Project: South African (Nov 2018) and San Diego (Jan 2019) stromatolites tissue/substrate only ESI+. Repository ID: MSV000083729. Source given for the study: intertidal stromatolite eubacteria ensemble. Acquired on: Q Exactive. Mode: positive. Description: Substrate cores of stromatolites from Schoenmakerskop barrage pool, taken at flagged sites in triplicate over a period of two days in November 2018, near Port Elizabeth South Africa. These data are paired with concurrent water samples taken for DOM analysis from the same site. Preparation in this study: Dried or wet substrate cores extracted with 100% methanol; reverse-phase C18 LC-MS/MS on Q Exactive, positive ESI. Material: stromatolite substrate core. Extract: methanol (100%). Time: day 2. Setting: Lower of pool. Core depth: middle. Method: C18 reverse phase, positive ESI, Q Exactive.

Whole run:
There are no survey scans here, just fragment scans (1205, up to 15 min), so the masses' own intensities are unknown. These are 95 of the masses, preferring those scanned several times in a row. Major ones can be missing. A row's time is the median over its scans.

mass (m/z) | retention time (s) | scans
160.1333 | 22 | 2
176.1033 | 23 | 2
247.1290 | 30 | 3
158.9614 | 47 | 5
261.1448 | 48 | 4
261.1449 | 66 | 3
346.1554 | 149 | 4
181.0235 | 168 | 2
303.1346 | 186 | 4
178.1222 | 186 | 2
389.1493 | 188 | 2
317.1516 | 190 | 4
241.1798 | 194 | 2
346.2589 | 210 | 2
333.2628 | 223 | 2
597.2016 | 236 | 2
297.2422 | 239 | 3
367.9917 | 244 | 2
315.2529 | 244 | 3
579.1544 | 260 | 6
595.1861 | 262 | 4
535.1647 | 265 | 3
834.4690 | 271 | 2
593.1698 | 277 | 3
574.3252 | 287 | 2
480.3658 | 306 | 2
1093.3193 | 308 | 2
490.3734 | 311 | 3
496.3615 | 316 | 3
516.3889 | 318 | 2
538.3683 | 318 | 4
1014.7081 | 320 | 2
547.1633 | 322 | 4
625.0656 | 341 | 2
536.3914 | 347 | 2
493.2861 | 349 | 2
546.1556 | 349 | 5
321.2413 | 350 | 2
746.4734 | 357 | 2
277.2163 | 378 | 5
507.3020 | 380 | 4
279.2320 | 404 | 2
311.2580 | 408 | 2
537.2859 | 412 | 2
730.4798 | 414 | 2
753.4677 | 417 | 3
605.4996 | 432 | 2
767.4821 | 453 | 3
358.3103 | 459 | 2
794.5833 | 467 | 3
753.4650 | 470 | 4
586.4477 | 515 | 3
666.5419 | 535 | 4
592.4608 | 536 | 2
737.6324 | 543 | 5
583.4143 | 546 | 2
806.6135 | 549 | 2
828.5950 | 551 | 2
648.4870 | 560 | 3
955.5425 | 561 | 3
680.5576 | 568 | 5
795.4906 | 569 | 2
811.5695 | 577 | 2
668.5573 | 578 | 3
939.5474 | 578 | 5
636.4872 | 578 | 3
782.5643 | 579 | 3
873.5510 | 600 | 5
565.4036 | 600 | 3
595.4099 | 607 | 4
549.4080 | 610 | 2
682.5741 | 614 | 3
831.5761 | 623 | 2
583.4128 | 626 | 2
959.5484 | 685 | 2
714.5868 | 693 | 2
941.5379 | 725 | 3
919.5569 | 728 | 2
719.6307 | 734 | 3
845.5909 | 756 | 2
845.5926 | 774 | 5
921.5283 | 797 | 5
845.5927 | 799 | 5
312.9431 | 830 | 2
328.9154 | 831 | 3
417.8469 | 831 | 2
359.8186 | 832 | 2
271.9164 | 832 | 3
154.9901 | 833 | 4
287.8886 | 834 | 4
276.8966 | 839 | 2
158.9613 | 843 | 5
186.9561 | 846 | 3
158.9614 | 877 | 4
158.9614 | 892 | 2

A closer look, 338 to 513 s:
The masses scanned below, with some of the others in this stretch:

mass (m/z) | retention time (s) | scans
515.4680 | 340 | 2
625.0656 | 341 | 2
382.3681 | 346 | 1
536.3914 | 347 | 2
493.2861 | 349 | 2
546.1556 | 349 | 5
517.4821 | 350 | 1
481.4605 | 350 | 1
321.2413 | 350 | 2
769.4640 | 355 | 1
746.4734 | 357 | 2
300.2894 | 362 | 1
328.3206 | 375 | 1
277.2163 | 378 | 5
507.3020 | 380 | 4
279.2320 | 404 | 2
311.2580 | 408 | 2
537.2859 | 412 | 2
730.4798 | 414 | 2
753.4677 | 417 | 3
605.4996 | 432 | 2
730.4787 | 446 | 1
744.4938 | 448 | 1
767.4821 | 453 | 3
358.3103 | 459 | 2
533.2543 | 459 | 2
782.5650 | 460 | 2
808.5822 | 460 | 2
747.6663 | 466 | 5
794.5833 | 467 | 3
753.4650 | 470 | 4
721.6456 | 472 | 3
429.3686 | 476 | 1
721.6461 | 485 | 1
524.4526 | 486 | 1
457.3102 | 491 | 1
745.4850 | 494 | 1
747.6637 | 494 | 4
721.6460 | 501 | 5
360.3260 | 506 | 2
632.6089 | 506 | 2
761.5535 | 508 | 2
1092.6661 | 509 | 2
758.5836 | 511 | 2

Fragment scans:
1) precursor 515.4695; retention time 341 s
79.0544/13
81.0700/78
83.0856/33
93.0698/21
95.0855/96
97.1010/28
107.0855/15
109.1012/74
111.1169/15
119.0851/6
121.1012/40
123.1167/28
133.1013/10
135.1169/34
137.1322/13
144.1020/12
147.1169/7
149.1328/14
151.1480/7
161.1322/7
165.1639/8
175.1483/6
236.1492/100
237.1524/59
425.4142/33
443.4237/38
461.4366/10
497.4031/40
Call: C31H63O5+; most likely C31H62O5 as [M+H]+. No structure assigned. Estimated probability 0.95.
Peak assignments: 461.4366 C31H57O2+ (3 H2O lost); 443.4237 C31H55O+; 425.4142 C31H53+; 175.1483 C13H19+; 165.1639 C12H21+; 161.1322 C12H17+; 151.1480 C11H19+; 149.1328 C11H17+; 147.1169 C11H15+; 137.1322 C10H17+; 135.1169 C10H15+; 133.1013 C10H13+; 123.1167 C9H15+; 121.1012 C9H13+; 119.0851 C9H11+; 111.1169 C8H15+; 109.1012 C8H13+; 107.0855 C8H11+; 97.1010 C7H13+; 95.0855 C7H11+; 93.0698 C7H9+; 83.0856 C6H11+; 81.0700 C6H9+; 79.0544 C6H7+
Ranked candidates for C31H62O5 [M+H]+: 2-[2,2,3,3-tetrakis(2-hydroxyethyl)cyclohenicosyl]ethanol, OCCC1CCCCCCCCCCCCCCCCCCC(CCO)(CCO)C1(CCO)CCO: 0.12; [2,2,3,3-tetrakis(hydroxymethyl)cyclohexacosyl]methanol, OCC1CCCCCCCCCCCCCCCCCCCCCCCC(CO)(CO)C1(CO)CO: 0.06; not listed: 0.82

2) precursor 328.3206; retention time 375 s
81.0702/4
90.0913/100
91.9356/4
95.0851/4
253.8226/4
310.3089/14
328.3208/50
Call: Likely NAE 18:0, CCCCCCCCCCCCCCCCCC(=O)NCCO or a close isomer (C20H41NO2, [M+H]+). Estimated probability 0.80.
Peak assignments: 328.3208 C20H42NO2+ precursor; 310.3089 C20H40NO+ (H2O lost); 90.0913 C4H12NO+

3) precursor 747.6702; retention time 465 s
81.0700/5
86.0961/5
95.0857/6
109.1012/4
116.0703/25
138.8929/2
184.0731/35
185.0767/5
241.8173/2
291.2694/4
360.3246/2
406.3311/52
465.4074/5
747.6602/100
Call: Small ions: 116.0703 C5H10NO2+, 109.1012 C8H13+, 95.0857 C7H11+, 86.0961 C5H12N+, 81.0700 C6H9+.

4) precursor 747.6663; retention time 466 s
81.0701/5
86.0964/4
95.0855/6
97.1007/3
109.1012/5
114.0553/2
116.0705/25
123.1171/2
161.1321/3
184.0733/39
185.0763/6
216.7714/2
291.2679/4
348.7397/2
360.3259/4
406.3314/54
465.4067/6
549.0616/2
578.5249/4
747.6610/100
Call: Small ions: 161.1321 C12H17+, 116.0705 C5H10NO2+, 109.1012 C8H13+, 95.0855 C7H11+, 86.0964 C5H12N+, 81.0701 C6H9+.

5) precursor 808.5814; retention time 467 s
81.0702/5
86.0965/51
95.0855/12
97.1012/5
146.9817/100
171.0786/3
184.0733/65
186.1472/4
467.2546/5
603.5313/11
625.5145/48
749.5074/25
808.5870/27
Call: C44H84NNaO8P+; most likely C44H84NO8P as [M+Na]+. No structure assigned. Estimated probability 0.72. Class: Glycerophospholipids.
Peak assignments: 808.5870 C44H84NNaO8P+ precursor; 749.5074 C41H75NaO8P+ (C3H9N lost); 603.5313 C37H72NaO4+; 467.2546 C23H41NaO6P+; 146.9817 C2H5NaO4P+; 97.1012 C7H13+; 95.0855 C7H11+; 86.0965 C5H12N+; 81.0702 C6H9+

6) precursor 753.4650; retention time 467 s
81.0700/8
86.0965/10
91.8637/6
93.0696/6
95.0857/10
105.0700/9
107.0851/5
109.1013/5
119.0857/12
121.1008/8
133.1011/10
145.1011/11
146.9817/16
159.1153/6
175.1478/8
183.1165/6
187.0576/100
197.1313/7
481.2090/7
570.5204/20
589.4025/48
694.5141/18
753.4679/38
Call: Small ions: 145.1011 C11H13+, 133.1011 C10H13+, 121.1008 C9H13+, 119.0857 C9H11+, 109.1013 C8H13+, 107.0851 C8H11+, 105.0700 C8H9+, 95.0857 C7H11+, 93.0696 C7H9+, 86.0965 C5H12N+, 81.0700 C6H9+.

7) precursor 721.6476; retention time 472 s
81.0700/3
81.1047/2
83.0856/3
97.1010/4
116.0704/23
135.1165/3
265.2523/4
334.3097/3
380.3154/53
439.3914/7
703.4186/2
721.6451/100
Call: Small ions: 135.1165 C10H15+, 116.0704 C5H10NO2+, 97.1010 C7H13+, 83.0856 C6H11+, 81.0700 C6H9+. Candidate ion formulas, none certain: C44H85N2O5+, score 0.12.

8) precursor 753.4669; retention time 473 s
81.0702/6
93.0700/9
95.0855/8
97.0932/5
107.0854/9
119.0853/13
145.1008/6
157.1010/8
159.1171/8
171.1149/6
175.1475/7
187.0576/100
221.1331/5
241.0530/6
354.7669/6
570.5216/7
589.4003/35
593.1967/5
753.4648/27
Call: Tentative composition C46H66NaO7+. Estimated probability 0.72.
Peak assignments: 753.4648 C46H66NaO7+ precursor; 589.4003 C40H54NaO2+ (C6H12O5 lost); 221.1331 C17H17+; 187.0576 C6H12NaO5+; 175.1475 C13H19+; 159.1171 C12H15+; 157.1010 C12H13+; 145.1008 C11H13+; 119.0853 C9H11+; 107.0854 C8H11+; 95.0855 C7H11+; 93.0700 C7H9+; 81.0702 C6H9+
Ranked candidates for C46H66O7 [M+Na]+: Myxoxanthophyll, CC(C=CC=C(C)C=CC=C(C)C=CC(OC1OC(C)C(O)C(O)C1O)C(C)(C)O)=CC=CC=C(C)C=CC=C(C)C=CC1=C(C)CC(O)CC1(C)C: 0.15; not listed: 0.85

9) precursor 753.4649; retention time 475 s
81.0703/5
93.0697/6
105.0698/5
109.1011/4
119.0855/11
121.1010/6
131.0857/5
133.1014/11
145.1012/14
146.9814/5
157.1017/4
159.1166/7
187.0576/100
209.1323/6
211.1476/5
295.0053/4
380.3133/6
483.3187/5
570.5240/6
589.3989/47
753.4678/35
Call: C46H66NaO7+; most likely C46H66O7 as [M+Na]+. No structure assigned. Estimated probability 0.71. Class: Prenol lipids.
Peak assignments: 753.4678 C46H66NaO7+ precursor; 589.3989 C40H54NaO2+ (C6H12O5 lost); 211.1476 C16H19+; 209.1323 C16H17+; 187.0576 C6H12NaO5+; 159.1166 C12H15+; 157.1017 C12H13+; 145.1012 C11H13+; 133.1014 C10H13+; 131.0857 C10H11+; 121.1010 C9H13+; 119.0855 C9H11+; 109.1011 C8H13+; 105.0698 C8H9+; 93.0697 C7H9+; 81.0703 C6H9+
Ranked candidates for C46H66O7 [M+Na]+: Myxoxanthophyll, CC(C=CC=C(C)C=CC=C(C)C=CC(OC1OC(C)C(O)C(O)C1O)C(C)(C)O)=CC=CC=C(C)C=CC=C(C)C=CC1=C(C)CC(O)CC1(C)C: 0.15; not listed: 0.85

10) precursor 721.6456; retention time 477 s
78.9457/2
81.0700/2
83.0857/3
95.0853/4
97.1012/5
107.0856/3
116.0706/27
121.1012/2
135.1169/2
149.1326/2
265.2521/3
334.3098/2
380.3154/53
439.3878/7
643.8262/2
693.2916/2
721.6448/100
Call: Candidate ion formulas, none certain: C44H85N2O5+, score 0.65. Assuming C44H85N2O5+: assigned product ions: 439.3878 C26H51N2O3+, 380.3154 C23H42NO3+, 334.3098 C22H40NO+, 265.2521 C18H33O+, 135.1169 C10H15+, 121.1012 C9H13+, 116.0706 C5H10NO2+, 107.0856 C8H11+, 97.1012 C7H13+, 95.0853 C7H11+, 83.0857 C6H11+.

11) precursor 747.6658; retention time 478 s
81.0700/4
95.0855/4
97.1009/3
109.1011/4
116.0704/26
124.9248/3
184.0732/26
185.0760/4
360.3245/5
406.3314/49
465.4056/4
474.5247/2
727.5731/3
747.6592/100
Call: Small ions: 116.0704 C5H10NO2+, 109.1011 C8H13+, 97.1009 C7H13+, 95.0855 C7H11+, 81.0700 C6H9+.

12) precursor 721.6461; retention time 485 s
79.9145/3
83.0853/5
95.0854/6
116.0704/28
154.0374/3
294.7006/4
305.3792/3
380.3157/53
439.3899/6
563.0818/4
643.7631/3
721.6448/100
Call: Small ions: 116.0704 C5H10NO2+, 95.0854 C7H11+, 83.0853 C6H11+. Candidate ion formulas, none certain: C44H85N2O5+, score 0.25.

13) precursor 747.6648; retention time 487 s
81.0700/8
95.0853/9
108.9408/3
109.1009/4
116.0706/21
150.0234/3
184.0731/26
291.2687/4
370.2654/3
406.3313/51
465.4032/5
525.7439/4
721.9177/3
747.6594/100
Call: Small ions: 116.0706 C5H10NO2+, 109.1009 C8H13+, 95.0853 C7H11+, 81.0700 C6H9+.

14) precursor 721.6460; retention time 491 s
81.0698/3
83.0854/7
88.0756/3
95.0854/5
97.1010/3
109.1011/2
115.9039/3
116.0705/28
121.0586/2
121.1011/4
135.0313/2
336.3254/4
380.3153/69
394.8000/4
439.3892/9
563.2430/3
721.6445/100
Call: Small ions: 121.1011 C9H13+, 116.0705 C5H10NO2+, 95.0854 C7H11+, 83.0854 C6H11+. Candidate ion formulas, none certain: C44H85N2O5+, score 0.32.

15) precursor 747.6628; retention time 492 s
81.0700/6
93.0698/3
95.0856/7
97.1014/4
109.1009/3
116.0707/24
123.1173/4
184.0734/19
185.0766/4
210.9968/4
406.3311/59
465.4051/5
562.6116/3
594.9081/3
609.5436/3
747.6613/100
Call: Small ions: 123.1173 C9H15+, 116.0707 C5H10NO2+, 109.1009 C8H13+, 97.1014 C7H13+, 95.0856 C7H11+, 93.0698 C7H9+, 81.0700 C6H9+.

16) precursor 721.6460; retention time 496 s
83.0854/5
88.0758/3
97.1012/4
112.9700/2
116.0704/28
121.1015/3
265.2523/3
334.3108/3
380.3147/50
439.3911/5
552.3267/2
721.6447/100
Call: Small ions: 121.1015 C9H13+, 116.0704 C5H10NO2+, 97.1012 C7H13+, 88.0758 C4H10NO+, 83.0854 C6H11+. Candidate ion formulas, none certain: C44H85N2O5+, score 0.40.

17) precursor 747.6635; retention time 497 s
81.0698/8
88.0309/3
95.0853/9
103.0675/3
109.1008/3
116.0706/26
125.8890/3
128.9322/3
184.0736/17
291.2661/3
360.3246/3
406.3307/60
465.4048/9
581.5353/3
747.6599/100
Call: Small ions: 116.0706 C5H10NO2+, 109.1008 C8H13+, 95.0853 C7H11+, 81.0698 C6H9+.

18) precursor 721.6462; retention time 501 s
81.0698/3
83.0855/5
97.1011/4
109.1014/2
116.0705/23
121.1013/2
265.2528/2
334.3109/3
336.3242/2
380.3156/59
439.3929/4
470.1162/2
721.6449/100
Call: Small ions: 116.0705 C5H10NO2+, 97.1011 C7H13+, 83.0855 C6H11+, 81.0698 C6H9+. Candidate ion formulas, none certain: C44H85N2O5+, score 0.47.

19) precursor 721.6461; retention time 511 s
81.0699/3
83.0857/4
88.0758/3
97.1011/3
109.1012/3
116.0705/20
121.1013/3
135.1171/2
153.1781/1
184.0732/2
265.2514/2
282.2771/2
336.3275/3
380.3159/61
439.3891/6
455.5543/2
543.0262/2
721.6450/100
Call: Small ions: 116.0705 C5H10NO2+, 109.1012 C8H13+, 97.1011 C7H13+, 83.0857 C6H11+, 81.0699 C6H9+. Candidate ion formulas, none certain: C44H85N2O5+, score 0.34.

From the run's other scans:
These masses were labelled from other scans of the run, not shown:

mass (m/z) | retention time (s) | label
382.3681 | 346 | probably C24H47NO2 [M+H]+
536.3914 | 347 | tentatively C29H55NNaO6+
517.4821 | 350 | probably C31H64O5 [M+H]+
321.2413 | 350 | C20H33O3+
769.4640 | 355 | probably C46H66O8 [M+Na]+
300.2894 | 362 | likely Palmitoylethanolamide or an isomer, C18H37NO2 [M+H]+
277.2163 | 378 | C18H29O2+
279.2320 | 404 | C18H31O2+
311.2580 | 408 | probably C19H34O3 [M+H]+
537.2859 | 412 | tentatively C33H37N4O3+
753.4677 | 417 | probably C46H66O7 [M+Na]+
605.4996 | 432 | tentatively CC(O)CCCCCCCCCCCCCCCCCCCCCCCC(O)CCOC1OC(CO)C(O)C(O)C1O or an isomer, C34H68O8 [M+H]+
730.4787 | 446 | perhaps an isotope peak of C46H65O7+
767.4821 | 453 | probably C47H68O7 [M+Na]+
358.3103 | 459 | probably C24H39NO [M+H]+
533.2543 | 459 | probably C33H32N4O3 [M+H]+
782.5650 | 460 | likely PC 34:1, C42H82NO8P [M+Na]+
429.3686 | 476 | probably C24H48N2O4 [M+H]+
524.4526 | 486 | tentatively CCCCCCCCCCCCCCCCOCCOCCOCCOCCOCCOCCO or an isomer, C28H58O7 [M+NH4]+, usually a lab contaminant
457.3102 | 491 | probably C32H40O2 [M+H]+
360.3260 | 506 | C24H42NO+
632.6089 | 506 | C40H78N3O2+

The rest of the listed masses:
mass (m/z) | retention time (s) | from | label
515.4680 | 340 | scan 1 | probably C31H62O5 [M+H]+
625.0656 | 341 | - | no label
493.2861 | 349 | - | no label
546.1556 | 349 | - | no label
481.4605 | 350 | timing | probably [M+H-2H2O]+ of the molecule that gives 517.4821 (C31H64O5)
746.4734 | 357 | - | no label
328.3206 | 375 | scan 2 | likely NAE 18:0 or an isomer, C20H41NO2 [M+H]+
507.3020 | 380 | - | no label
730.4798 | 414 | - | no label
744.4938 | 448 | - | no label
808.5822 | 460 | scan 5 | probably C44H84NO8P [M+Na]+
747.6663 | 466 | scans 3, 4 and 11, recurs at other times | no label (perhaps background, or a peak's tail)
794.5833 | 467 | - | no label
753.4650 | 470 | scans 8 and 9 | probably C46H66O7 [M+Na]+
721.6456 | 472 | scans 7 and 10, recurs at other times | no label (perhaps background, or a peak's tail)
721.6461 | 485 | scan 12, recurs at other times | no label (perhaps background, or a peak's tail)
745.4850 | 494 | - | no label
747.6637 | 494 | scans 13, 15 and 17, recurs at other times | no label (perhaps background, or a peak's tail)
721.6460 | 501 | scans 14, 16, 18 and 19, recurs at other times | no label (perhaps background, or a peak's tail)
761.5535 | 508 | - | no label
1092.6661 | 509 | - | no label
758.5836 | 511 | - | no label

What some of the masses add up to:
- At 350 s, 2 masses probably come from one molecule, C31H64O5: 517.4821 [M+H]+ and 481.4605 [M+H-2H2O]+.